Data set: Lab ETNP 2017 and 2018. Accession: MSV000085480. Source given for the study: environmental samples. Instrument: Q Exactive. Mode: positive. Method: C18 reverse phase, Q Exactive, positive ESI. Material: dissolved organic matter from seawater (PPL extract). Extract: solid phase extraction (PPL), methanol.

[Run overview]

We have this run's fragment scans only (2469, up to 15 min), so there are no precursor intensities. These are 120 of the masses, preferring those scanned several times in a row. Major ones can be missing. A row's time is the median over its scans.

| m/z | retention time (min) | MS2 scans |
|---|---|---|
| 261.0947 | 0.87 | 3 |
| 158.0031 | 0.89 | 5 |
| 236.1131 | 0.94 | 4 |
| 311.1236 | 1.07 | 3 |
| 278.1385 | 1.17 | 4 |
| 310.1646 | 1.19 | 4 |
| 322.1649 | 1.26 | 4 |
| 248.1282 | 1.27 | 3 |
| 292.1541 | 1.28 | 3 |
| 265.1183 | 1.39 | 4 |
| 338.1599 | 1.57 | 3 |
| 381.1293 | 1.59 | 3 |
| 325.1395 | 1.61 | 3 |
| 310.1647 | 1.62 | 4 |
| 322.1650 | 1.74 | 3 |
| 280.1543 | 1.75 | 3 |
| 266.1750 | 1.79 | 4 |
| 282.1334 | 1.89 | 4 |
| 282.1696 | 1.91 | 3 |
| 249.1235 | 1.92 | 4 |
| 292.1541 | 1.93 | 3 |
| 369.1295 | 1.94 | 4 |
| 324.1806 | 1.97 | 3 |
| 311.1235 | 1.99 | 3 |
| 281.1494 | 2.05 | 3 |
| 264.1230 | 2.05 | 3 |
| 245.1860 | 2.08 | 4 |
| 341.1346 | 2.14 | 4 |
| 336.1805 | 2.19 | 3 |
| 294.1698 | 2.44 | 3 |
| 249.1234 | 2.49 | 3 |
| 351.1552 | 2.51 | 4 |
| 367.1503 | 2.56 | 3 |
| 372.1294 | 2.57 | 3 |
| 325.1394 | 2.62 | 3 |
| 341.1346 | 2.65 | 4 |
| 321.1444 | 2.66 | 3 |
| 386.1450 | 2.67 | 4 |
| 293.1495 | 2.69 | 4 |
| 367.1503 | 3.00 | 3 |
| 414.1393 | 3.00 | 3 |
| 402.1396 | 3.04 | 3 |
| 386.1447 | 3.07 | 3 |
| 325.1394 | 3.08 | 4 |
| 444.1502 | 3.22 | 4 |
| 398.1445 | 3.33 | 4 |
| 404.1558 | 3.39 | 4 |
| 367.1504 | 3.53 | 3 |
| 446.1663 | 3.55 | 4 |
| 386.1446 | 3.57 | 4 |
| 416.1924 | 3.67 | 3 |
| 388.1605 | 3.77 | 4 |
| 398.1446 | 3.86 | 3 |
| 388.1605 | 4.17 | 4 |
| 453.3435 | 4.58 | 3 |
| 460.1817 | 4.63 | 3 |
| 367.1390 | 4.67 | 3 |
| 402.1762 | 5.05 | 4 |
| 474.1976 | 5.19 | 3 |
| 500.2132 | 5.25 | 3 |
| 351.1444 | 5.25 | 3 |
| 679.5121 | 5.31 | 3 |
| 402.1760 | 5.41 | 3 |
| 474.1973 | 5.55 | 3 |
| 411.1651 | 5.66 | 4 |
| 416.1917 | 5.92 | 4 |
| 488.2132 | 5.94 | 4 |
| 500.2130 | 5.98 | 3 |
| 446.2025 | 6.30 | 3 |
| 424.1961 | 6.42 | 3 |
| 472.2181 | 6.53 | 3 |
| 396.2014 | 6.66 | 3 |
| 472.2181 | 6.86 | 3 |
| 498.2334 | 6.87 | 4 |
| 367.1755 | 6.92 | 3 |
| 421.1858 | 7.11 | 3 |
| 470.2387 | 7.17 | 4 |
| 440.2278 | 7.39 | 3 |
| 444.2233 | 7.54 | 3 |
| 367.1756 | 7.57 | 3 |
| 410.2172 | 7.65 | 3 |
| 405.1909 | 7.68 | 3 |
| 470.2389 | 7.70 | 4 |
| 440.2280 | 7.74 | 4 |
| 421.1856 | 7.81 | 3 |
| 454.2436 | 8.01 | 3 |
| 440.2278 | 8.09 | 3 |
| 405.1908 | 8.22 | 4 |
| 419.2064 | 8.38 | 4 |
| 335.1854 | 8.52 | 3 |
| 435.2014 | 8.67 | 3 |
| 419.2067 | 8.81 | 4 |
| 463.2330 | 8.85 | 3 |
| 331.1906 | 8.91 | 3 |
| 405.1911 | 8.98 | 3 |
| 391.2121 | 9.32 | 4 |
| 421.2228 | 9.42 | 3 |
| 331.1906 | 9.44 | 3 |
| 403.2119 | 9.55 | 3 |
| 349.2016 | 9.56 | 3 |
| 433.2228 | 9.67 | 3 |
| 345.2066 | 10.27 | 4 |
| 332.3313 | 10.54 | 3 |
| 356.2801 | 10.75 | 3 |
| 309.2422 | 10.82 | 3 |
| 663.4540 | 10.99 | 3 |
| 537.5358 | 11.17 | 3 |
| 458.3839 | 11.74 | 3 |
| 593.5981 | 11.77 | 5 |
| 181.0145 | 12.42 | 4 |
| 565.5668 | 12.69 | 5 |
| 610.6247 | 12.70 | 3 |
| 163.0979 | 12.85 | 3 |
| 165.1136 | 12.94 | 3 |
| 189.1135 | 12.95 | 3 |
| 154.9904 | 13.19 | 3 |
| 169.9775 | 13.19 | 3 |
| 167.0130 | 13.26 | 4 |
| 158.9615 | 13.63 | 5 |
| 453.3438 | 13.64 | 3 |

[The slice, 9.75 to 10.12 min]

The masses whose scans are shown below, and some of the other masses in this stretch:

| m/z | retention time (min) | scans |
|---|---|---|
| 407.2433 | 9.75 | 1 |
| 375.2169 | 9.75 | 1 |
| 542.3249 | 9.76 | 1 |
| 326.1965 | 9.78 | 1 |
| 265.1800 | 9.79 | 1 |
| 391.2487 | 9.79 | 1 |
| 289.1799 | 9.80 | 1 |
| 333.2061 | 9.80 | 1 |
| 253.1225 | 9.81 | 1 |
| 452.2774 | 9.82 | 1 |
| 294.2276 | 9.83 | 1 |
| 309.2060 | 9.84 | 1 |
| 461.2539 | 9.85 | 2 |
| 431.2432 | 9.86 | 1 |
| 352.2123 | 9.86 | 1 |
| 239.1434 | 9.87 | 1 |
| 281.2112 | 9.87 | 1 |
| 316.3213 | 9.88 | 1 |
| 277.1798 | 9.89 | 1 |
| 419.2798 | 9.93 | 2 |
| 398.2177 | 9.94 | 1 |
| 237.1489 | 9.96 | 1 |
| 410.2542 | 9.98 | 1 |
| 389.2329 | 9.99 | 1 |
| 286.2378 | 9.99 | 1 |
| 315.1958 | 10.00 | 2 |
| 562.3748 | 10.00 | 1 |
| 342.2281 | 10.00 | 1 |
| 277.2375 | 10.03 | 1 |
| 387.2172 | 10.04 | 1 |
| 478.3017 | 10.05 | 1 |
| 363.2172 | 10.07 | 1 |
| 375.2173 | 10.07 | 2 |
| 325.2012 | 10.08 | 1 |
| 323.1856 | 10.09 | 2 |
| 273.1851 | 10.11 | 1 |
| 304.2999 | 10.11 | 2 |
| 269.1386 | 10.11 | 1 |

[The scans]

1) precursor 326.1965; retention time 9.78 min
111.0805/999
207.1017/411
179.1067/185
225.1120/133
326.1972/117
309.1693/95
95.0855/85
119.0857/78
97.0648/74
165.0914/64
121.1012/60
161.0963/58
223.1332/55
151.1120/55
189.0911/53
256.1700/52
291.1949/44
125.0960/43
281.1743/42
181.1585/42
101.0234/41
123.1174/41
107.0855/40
Ion formula probably C17H28NO5+. (p = 0.88).
Peak formulas, by exact mass:
m/z 95.0855 C7H11+
m/z 97.0648 C6H9O+
m/z 101.0234 C4H5O3+
m/z 107.0855 C8H11+
m/z 111.0805 C7H11O+
m/z 119.0857 C9H11+
m/z 121.1012 C9H13+
m/z 123.1174 C9H15+
m/z 125.0960 C8H13O+
m/z 151.1120 C10H15O+
m/z 161.0963 C11H13O+
m/z 165.0914 C10H13O2+
m/z 179.1067 C11H15O2+
m/z 181.1585 C12H21O+
m/z 207.1017 C12H15O3+
m/z 223.1332 C13H19O3+
m/z 225.1120 C12H17O4+
m/z 281.1743 C16H25O4+
m/z 309.1693 C17H25O5+
m/z 326.1972 C17H28NO5+ precursor

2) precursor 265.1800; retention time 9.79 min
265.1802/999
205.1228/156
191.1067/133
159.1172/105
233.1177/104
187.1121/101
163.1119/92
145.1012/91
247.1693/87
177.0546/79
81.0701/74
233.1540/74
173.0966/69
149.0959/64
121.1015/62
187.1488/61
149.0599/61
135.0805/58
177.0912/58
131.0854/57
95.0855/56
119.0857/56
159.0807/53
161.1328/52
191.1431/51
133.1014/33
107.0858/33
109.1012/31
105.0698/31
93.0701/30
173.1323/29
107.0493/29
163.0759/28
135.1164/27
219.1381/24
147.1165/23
The ion is C16H25O3+. (p = 1.00).
Peak formulas, by exact mass:
m/z 81.0701 C6H9+
m/z 93.0701 C7H9+
m/z 95.0855 C7H11+
m/z 105.0698 C8H9+
m/z 107.0493 C7H7O+
m/z 107.0858 C8H11+
m/z 109.1012 C8H13+
m/z 119.0857 C9H11+
m/z 121.1015 C9H13+
m/z 131.0854 C10H11+
m/z 133.1014 C10H13+
m/z 135.0805 C9H11O+
m/z 135.1164 C10H15+
m/z 145.1012 C11H13+
m/z 147.1165 C11H15+
m/z 149.0599 C9H9O2+
m/z 149.0959 C10H13O+
m/z 159.1172 C12H15+
m/z 161.1328 C12H17+
m/z 163.0759 C10H11O2+
m/z 163.1119 C11H15O+
m/z 173.1323 C13H17+
m/z 177.0912 C11H13O2+
m/z 187.1121 C13H15O+
m/z 187.1488 C14H19+
m/z 191.1067 C12H15O2+
m/z 191.1431 C13H19O+
m/z 205.1228 C13H17O2+
m/z 219.1381 C14H19O2+
m/z 233.1540 C15H21O2+
m/z 247.1693 C16H23O2+
m/z 265.1802 C16H25O3+ precursor

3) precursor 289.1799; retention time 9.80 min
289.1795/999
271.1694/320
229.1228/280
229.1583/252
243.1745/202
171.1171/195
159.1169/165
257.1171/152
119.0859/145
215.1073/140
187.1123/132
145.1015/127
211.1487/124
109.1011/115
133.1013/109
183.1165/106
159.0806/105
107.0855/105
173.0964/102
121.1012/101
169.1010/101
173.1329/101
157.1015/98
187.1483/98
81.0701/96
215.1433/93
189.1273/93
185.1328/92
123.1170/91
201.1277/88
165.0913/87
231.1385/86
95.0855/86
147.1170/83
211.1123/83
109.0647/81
The ion is C18H25O3+. (p = 1.00).
Peak formulas, by exact mass:
m/z 81.0701 C6H9+
m/z 95.0855 C7H11+
m/z 107.0855 C8H11+
m/z 109.0647 C7H9O+
m/z 109.1011 C8H13+
m/z 119.0859 C9H11+
m/z 121.1012 C9H13+
m/z 123.1170 C9H15+
m/z 133.1013 C10H13+
m/z 145.1015 C11H13+
m/z 147.1170 C11H15+
m/z 157.1015 C12H13+
m/z 159.0806 C11H11O+
m/z 159.1169 C12H15+
m/z 165.0913 C10H13O2+
m/z 169.1010 C13H13+
m/z 171.1171 C13H15+
m/z 173.0964 C12H13O+
m/z 173.1329 C13H17+
m/z 183.1165 C14H15+
m/z 185.1328 C14H17+
m/z 187.1123 C13H15O+
m/z 187.1483 C14H19+
m/z 189.1273 C13H17O+
m/z 201.1277 C14H17O+
m/z 211.1123 C15H15O+
m/z 211.1487 C16H19+
m/z 215.1073 C14H15O2+
m/z 215.1433 C15H19O+
m/z 229.1228 C15H17O2+
m/z 229.1583 C16H21O+
m/z 231.1385 C15H19O2+
m/z 243.1745 C17H23O+
m/z 271.1694 C18H23O2+
m/z 289.1795 C18H25O3+ precursor

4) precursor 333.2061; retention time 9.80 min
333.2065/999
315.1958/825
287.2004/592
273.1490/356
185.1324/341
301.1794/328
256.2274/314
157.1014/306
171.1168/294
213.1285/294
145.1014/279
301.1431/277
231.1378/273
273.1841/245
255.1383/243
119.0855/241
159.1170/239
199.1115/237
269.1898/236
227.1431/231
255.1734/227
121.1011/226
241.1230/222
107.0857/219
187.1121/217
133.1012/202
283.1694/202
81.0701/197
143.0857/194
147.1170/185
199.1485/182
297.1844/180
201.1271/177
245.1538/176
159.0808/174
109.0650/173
The ion is C20H29O4+. (p = 1.00).
Peak formulas, by exact mass:
m/z 81.0701 C6H9+
m/z 107.0857 C8H11+
m/z 109.0650 C7H9O+
m/z 119.0855 C9H11+
m/z 121.1011 C9H13+
m/z 133.1012 C10H13+
m/z 143.0857 C11H11+
m/z 145.1014 C11H13+
m/z 147.1170 C11H15+
m/z 157.1014 C12H13+
m/z 159.0808 C11H11O+
m/z 159.1170 C12H15+
m/z 171.1168 C13H15+
m/z 185.1324 C14H17+
m/z 187.1121 C13H15O+
m/z 199.1115 C14H15O+
m/z 199.1485 C15H19+
m/z 201.1271 C14H17O+
m/z 213.1285 C15H17O+
m/z 227.1431 C16H19O+
m/z 231.1378 C15H19O2+
m/z 245.1538 C16H21O2+
m/z 255.1383 C17H19O2+
m/z 255.1734 C18H23O+
m/z 269.1898 C19H25O+
m/z 273.1490 C17H21O3+
m/z 273.1841 C18H25O2+
m/z 283.1694 C19H23O2+
m/z 287.2004 C19H27O2+
m/z 297.1844 C20H25O2+
m/z 301.1794 C19H25O3+
m/z 315.1958 C20H27O3+
m/z 333.2065 C20H29O4+ precursor

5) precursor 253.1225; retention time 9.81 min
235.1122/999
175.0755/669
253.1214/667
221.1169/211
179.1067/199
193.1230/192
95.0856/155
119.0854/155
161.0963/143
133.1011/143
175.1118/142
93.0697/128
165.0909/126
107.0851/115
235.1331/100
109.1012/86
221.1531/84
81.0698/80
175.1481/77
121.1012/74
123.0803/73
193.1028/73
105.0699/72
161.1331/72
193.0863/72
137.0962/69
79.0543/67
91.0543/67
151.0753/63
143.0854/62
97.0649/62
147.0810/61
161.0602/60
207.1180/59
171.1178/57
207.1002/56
The ion is C17H17O2+. (p = 1.00).
Peak formulas, by exact mass:
m/z 79.0543 C6H7+
m/z 81.0698 C6H9+
m/z 91.0543 C7H7+
m/z 93.0697 C7H9+
m/z 95.0856 C7H11+
m/z 97.0649 C6H9O+
m/z 105.0699 C8H9+
m/z 107.0851 C8H11+
m/z 119.0854 C9H11+
m/z 121.1012 C9H13+
m/z 123.0803 C8H11O+
m/z 133.1011 C10H13+
m/z 137.0962 C9H13O+
m/z 143.0854 C11H11+
m/z 147.0810 C10H11O+
m/z 151.0753 C9H11O2+
m/z 161.0602 C10H9O2+
m/z 161.0963 C11H13O+
m/z 165.0909 C10H13O2+
m/z 171.1178 C13H15+
m/z 175.0755 C11H11O2+
m/z 235.1122 C17H15O+
m/z 253.1214 C17H17O2+ precursor

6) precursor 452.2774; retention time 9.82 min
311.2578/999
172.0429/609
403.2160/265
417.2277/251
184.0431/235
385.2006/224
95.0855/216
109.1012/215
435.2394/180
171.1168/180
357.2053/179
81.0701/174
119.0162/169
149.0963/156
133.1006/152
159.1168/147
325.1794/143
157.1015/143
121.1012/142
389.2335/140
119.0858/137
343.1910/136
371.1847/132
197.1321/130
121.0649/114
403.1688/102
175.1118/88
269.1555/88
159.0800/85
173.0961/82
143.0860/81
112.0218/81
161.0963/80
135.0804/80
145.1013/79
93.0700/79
[M+H]+ of LPE 16:1, C21H42NO7P (rule-based lipid annotation). The chain is known only by its carbons and double bonds.
Peak formulas, by exact mass:
m/z 81.0701 C6H9+
m/z 93.0700 C7H9+
m/z 95.0855 C7H11+
m/z 109.1012 C8H13+
m/z 119.0858 C9H11+
m/z 121.0649 C8H9O+
m/z 121.1012 C9H13+
m/z 133.1006 C10H13+
m/z 135.0804 C9H11O+
m/z 143.0860 C11H11+
m/z 145.1013 C11H13+
m/z 149.0963 C10H13O+
m/z 157.1015 C12H13+
m/z 159.0800 C11H11O+
m/z 159.1168 C12H15+
m/z 161.0963 C11H13O+
m/z 171.1168 C13H15+
m/z 173.0961 C12H13O+
m/z 175.1118 C12H15O+
m/z 197.1321 C15H17+
m/z 311.2578 C19H35O3+
m/z 357.2053 C15H34O7P+

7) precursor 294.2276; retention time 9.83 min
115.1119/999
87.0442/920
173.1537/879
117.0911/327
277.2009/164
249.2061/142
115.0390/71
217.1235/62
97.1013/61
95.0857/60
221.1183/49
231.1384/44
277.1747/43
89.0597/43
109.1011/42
Likely formula C14H28O5 ([M+NH4]+, ion C14H32NO5+). (p = 0.96).
Possible structures for C14H28O5 [M+NH4]+ (probability):
2-[2-(2-butoxypropoxy)propoxy]propyl formate, CCCCOC(C)COC(C)COC(C)COC=O: 9%
CCCCOCC(C)OCC(C)OCC(C)OC=O (in silico): 7%
CCCCOCCCOCCCOCCCOC=O (in silico): 3%
2-[2-(2-butan-2-yloxypropoxy)propoxy]propyl formate, CCC(C)OC(C)COC(C)COC(C)COC=O: 3%
something else: 78%
Peak formulas, by exact mass:
m/z 87.0442 C4H7O2+
m/z 89.0597 C4H9O2+
m/z 95.0857 C7H11+
m/z 97.1013 C7H13+
m/z 109.1011 C8H13+
m/z 115.0390 C5H7O3+
m/z 115.1119 C7H15O+
m/z 117.0911 C6H13O2+
m/z 173.1537 C10H21O2+
m/z 249.2061 C13H29O4+
m/z 277.2009 C14H29O5+

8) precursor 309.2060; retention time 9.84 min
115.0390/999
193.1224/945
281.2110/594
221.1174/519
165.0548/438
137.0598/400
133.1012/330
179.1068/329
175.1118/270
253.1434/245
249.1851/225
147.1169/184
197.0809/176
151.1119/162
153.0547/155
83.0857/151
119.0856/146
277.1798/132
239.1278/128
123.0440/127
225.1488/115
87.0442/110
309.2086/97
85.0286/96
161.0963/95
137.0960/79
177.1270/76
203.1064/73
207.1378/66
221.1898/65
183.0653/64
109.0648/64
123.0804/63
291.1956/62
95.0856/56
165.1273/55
The ion is C18H29O4+. (p = 1.00).
Peak formulas, by exact mass:
m/z 83.0857 C6H11+
m/z 85.0286 C4H5O2+
m/z 87.0442 C4H7O2+
m/z 95.0856 C7H11+
m/z 109.0648 C7H9O+
m/z 115.0390 C5H7O3+
m/z 119.0856 C9H11+
m/z 123.0440 C7H7O2+
m/z 123.0804 C8H11O+
m/z 133.1012 C10H13+
m/z 137.0598 C8H9O2+
m/z 137.0960 C9H13O+
m/z 147.1169 C11H15+
m/z 151.1119 C10H15O+
m/z 153.0547 C8H9O3+
m/z 161.0963 C11H13O+
m/z 165.0548 C9H9O3+
m/z 165.1273 C11H17O+
m/z 175.1118 C12H15O+
m/z 177.1270 C12H17O+
m/z 179.1068 C11H15O2+
m/z 183.0653 C9H11O4+
m/z 193.1224 C12H17O2+
m/z 197.0809 C10H13O4+
m/z 207.1378 C13H19O2+
m/z 221.1174 C13H17O3+
m/z 221.1898 C15H25O+
m/z 225.1488 C13H21O3+
m/z 239.1278 C13H19O4+
m/z 249.1851 C16H25O2+
m/z 253.1434 C14H21O4+
m/z 277.1798 C17H25O3+
m/z 281.2110 C17H29O3+
m/z 291.1956 C18H27O3+
m/z 309.2086 C18H29O4+ precursor

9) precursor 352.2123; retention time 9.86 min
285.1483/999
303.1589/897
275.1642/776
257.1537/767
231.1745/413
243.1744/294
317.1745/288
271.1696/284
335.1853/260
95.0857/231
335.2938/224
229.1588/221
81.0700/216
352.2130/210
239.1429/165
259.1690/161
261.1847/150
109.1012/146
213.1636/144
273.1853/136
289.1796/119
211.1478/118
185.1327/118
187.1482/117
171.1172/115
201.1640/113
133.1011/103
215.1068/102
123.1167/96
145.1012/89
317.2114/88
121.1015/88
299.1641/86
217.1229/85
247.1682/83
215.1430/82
Likely formula C19H26O5 ([M+NH4]+, ion C19H30NO5+). (p = 0.99).
Peak formulas, by exact mass:
m/z 81.0700 C6H9+
m/z 95.0857 C7H11+
m/z 109.1012 C8H13+
m/z 121.1015 C9H13+
m/z 123.1167 C9H15+
m/z 133.1011 C10H13+
m/z 145.1012 C11H13+
m/z 171.1172 C13H15+
m/z 185.1327 C14H17+
m/z 187.1482 C14H19+
m/z 201.1640 C15H21+
m/z 211.1478 C16H19+
m/z 213.1636 C16H21+
m/z 215.1430 C15H19O+
m/z 217.1229 C14H17O2+
m/z 229.1588 C16H21O+
m/z 231.1745 C16H23O+
m/z 239.1429 C17H19O+
m/z 243.1744 C17H23O+
m/z 257.1537 C17H21O2+
m/z 259.1690 C17H23O2+
m/z 261.1847 C17H25O2+
m/z 271.1696 C18H23O2+
m/z 273.1853 C18H25O2+
m/z 275.1642 C17H23O3+
m/z 285.1483 C18H21O3+
m/z 289.1796 C18H25O3+
m/z 299.1641 C19H23O3+
m/z 303.1589 C18H23O4+
m/z 317.1745 C19H25O4+
m/z 335.1853 C19H27O5+
m/z 352.2130 C19H30NO5+ precursor

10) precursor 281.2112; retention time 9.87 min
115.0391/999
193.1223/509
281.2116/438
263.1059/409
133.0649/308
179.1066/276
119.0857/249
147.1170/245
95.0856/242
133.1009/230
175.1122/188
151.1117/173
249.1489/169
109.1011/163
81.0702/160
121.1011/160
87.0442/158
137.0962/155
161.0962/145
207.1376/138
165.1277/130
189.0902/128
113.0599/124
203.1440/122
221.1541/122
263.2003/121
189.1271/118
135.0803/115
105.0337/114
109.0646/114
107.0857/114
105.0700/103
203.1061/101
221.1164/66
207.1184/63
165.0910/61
The ion is C17H29O3+. (p = 0.96).
Peak formulas, by exact mass:
m/z 81.0702 C6H9+
m/z 87.0442 C4H7O2+
m/z 95.0856 C7H11+
m/z 105.0337 C7H5O+
m/z 105.0700 C8H9+
m/z 107.0857 C8H11+
m/z 109.0646 C7H9O+
m/z 109.1011 C8H13+
m/z 113.0599 C6H9O2+
m/z 115.0391 C5H7O3+
m/z 119.0857 C9H11+
m/z 121.1011 C9H13+
m/z 133.0649 C9H9O+
m/z 133.1009 C10H13+
m/z 135.0803 C9H11O+
m/z 137.0962 C9H13O+
m/z 147.1170 C11H15+
m/z 151.1117 C10H15O+
m/z 165.0910 C10H13O2+
m/z 165.1277 C11H17O+
m/z 179.1066 C11H15O2+
m/z 193.1223 C12H17O2+
m/z 203.1440 C14H19O+
m/z 207.1376 C13H19O2+
m/z 221.1541 C14H21O2+
m/z 263.2003 C17H27O2+
m/z 281.2116 C17H29O3+ precursor

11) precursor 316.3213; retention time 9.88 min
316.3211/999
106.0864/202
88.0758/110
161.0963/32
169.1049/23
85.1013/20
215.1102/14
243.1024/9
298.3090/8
The ion is C19H42NO2+. (p = 1.00).
Peak formulas, by exact mass:
m/z 85.1013 C6H13+
m/z 316.3211 C19H42NO2+ precursor

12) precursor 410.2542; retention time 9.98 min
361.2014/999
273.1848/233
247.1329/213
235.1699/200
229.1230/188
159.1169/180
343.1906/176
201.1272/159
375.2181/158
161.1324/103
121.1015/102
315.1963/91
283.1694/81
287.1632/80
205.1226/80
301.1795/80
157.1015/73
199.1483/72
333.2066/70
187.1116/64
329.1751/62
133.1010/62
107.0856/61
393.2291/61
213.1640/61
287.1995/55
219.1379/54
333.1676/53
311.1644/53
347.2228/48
Likely formula C22H32O6 ([M+NH4]+, ion C22H36NO6+). (p = 0.99).
Peak formulas, by exact mass:
m/z 107.0856 C8H11+
m/z 121.1015 C9H13+
m/z 133.1010 C10H13+
m/z 157.1015 C12H13+
m/z 159.1169 C12H15+
m/z 161.1324 C12H17+
m/z 187.1116 C13H15O+
m/z 199.1483 C15H19+
m/z 201.1272 C14H17O+
m/z 205.1226 C13H17O2+
m/z 213.1640 C16H21+
m/z 219.1379 C14H19O2+
m/z 235.1699 C15H23O2+
m/z 247.1329 C15H19O3+
m/z 273.1848 C18H25O2+
m/z 283.1694 C19H23O2+
m/z 287.1995 C19H27O2+
m/z 301.1795 C19H25O3+
m/z 311.1644 C20H23O3+
m/z 315.1963 C20H27O3+
m/z 329.1751 C20H25O4+
m/z 333.2066 C20H29O4+
m/z 343.1906 C21H27O4+
m/z 347.2228 C21H31O4+
m/z 361.2014 C21H29O5+
m/z 375.2181 C22H31O5+
m/z 393.2291 C22H33O6+

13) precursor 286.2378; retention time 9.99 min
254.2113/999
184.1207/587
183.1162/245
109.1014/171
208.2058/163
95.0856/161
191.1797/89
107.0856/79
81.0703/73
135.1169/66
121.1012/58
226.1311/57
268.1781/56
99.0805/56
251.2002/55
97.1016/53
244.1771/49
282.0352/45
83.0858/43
The ion is C16H32NO3+. (p = 0.93).
Peak formulas, by exact mass:
m/z 81.0703 C6H9+
m/z 83.0858 C6H11+
m/z 95.0856 C7H11+
m/z 97.1016 C7H13+
m/z 99.0805 C6H11O+
m/z 107.0856 C8H11+
m/z 109.1014 C8H13+
m/z 121.1012 C9H13+
m/z 135.1169 C10H15+
m/z 191.1797 C14H23+
m/z 208.2058 C14H26N+
m/z 251.2002 C16H27O2+
m/z 254.2113 C15H28NO2+

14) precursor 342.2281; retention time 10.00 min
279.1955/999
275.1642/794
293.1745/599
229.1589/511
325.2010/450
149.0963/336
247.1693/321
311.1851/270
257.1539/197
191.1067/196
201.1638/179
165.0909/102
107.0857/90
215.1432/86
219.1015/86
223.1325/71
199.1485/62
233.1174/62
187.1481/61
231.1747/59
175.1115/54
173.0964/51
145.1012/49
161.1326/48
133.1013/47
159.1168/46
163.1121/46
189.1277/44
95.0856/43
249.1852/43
Likely formula C18H28O5 ([M+NH4]+, ion C18H32NO5+). (p = 0.99).
Peak formulas, by exact mass:
m/z 95.0856 C7H11+
m/z 107.0857 C8H11+
m/z 133.1013 C10H13+
m/z 145.1012 C11H13+
m/z 149.0963 C10H13O+
m/z 159.1168 C12H15+
m/z 161.1326 C12H17+
m/z 163.1121 C11H15O+
m/z 165.0909 C10H13O2+
m/z 173.0964 C12H13O+
m/z 175.1115 C12H15O+
m/z 187.1481 C14H19+
m/z 199.1485 C15H19+
m/z 201.1638 C15H21+
m/z 215.1432 C15H19O+
m/z 223.1325 C13H19O3+
m/z 229.1589 C16H21O+
m/z 231.1747 C16H23O+
m/z 247.1693 C16H23O2+
m/z 249.1852 C16H25O2+
m/z 257.1539 C17H21O2+
m/z 275.1642 C17H23O3+
m/z 279.1955 C17H27O3+
m/z 293.1745 C17H25O4+
m/z 311.1851 C17H27O5+
m/z 325.2010 C18H29O5+

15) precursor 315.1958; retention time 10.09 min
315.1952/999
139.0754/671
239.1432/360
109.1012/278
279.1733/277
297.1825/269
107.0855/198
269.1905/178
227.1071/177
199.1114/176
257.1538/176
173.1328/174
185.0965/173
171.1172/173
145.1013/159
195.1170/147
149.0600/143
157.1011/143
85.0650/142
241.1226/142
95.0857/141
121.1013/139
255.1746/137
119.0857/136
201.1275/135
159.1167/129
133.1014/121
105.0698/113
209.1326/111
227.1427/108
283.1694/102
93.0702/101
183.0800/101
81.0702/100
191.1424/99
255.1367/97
The ion is C20H27O3+. (p = 1.00).
Peak formulas, by exact mass:
m/z 81.0702 C6H9+
m/z 85.0650 C5H9O+
m/z 93.0702 C7H9+
m/z 95.0857 C7H11+
m/z 105.0698 C8H9+
m/z 107.0855 C8H11+
m/z 109.1012 C8H13+
m/z 119.0857 C9H11+
m/z 121.1013 C9H13+
m/z 133.1014 C10H13+
m/z 139.0754 C8H11O2+
m/z 145.1013 C11H13+
m/z 149.0600 C9H9O2+
m/z 157.1011 C12H13+
m/z 159.1167 C12H15+
m/z 171.1172 C13H15+
m/z 173.1328 C13H17+
m/z 183.0800 C13H11O+
m/z 185.0965 C13H13O+
m/z 191.1424 C13H19O+
m/z 195.1170 C15H15+
m/z 199.1114 C14H15O+
m/z 201.1275 C14H17O+
m/z 209.1326 C16H17+
m/z 227.1071 C15H15O2+
m/z 227.1427 C16H19O+
m/z 239.1432 C17H19O+
m/z 241.1226 C16H17O2+
m/z 255.1746 C18H23O+
m/z 257.1538 C17H21O2+
m/z 269.1905 C19H25O+
m/z 279.1733 C20H23O+
m/z 283.1694 C19H23O2+
m/z 315.1952 C20H27O3+ precursor

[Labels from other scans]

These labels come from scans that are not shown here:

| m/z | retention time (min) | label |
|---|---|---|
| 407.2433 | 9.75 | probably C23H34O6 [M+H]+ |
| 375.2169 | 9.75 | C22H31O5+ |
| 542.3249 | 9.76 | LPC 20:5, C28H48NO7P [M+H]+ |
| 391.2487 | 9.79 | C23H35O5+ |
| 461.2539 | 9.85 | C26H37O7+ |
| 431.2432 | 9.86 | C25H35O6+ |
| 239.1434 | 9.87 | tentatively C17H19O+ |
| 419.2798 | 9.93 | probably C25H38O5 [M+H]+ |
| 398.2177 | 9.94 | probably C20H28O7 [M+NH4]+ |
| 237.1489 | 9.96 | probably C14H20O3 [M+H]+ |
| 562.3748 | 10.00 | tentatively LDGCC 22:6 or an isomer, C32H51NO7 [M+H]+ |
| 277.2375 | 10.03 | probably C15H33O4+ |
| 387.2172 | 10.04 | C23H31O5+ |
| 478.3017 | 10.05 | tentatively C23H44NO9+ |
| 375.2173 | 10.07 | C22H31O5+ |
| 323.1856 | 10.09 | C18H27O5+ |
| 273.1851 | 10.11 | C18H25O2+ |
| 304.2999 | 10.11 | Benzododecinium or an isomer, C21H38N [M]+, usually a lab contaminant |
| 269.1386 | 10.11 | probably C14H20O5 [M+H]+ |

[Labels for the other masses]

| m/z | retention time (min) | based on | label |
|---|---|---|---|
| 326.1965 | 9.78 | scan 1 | tentatively C17H28NO5+ |
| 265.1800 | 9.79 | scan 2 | C16H25O3+ |
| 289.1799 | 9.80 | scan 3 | C18H25O3+ |
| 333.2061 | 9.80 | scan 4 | C20H29O4+ |
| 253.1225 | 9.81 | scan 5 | C17H17O2+ |
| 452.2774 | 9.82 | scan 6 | LPE 16:1, C21H42NO7P [M+H]+ |
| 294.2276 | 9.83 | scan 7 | probably C14H28O5 [M+NH4]+ |
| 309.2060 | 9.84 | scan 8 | C18H29O4+ |
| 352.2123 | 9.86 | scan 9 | probably C19H26O5 [M+NH4]+ |
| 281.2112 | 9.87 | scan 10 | C17H29O3+ |
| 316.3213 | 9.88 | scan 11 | C19H42NO2+ |
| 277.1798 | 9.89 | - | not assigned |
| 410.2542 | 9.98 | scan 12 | probably C22H32O6 [M+NH4]+ |
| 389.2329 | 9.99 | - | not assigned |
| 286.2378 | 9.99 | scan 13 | C16H32NO3+ |
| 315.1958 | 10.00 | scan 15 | C20H27O3+ |
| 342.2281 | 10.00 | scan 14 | probably C18H28O5 [M+NH4]+ |
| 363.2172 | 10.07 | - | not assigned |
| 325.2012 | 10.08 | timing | probably [M+H]+ of the molecule that gives 342.2281 (C18H28O5) |

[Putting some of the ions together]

- At 10.00 min, 2 masses probably come from one molecule, C18H28O5: 342.2281 [M+NH4]+ and 325.2012 [M+H]+.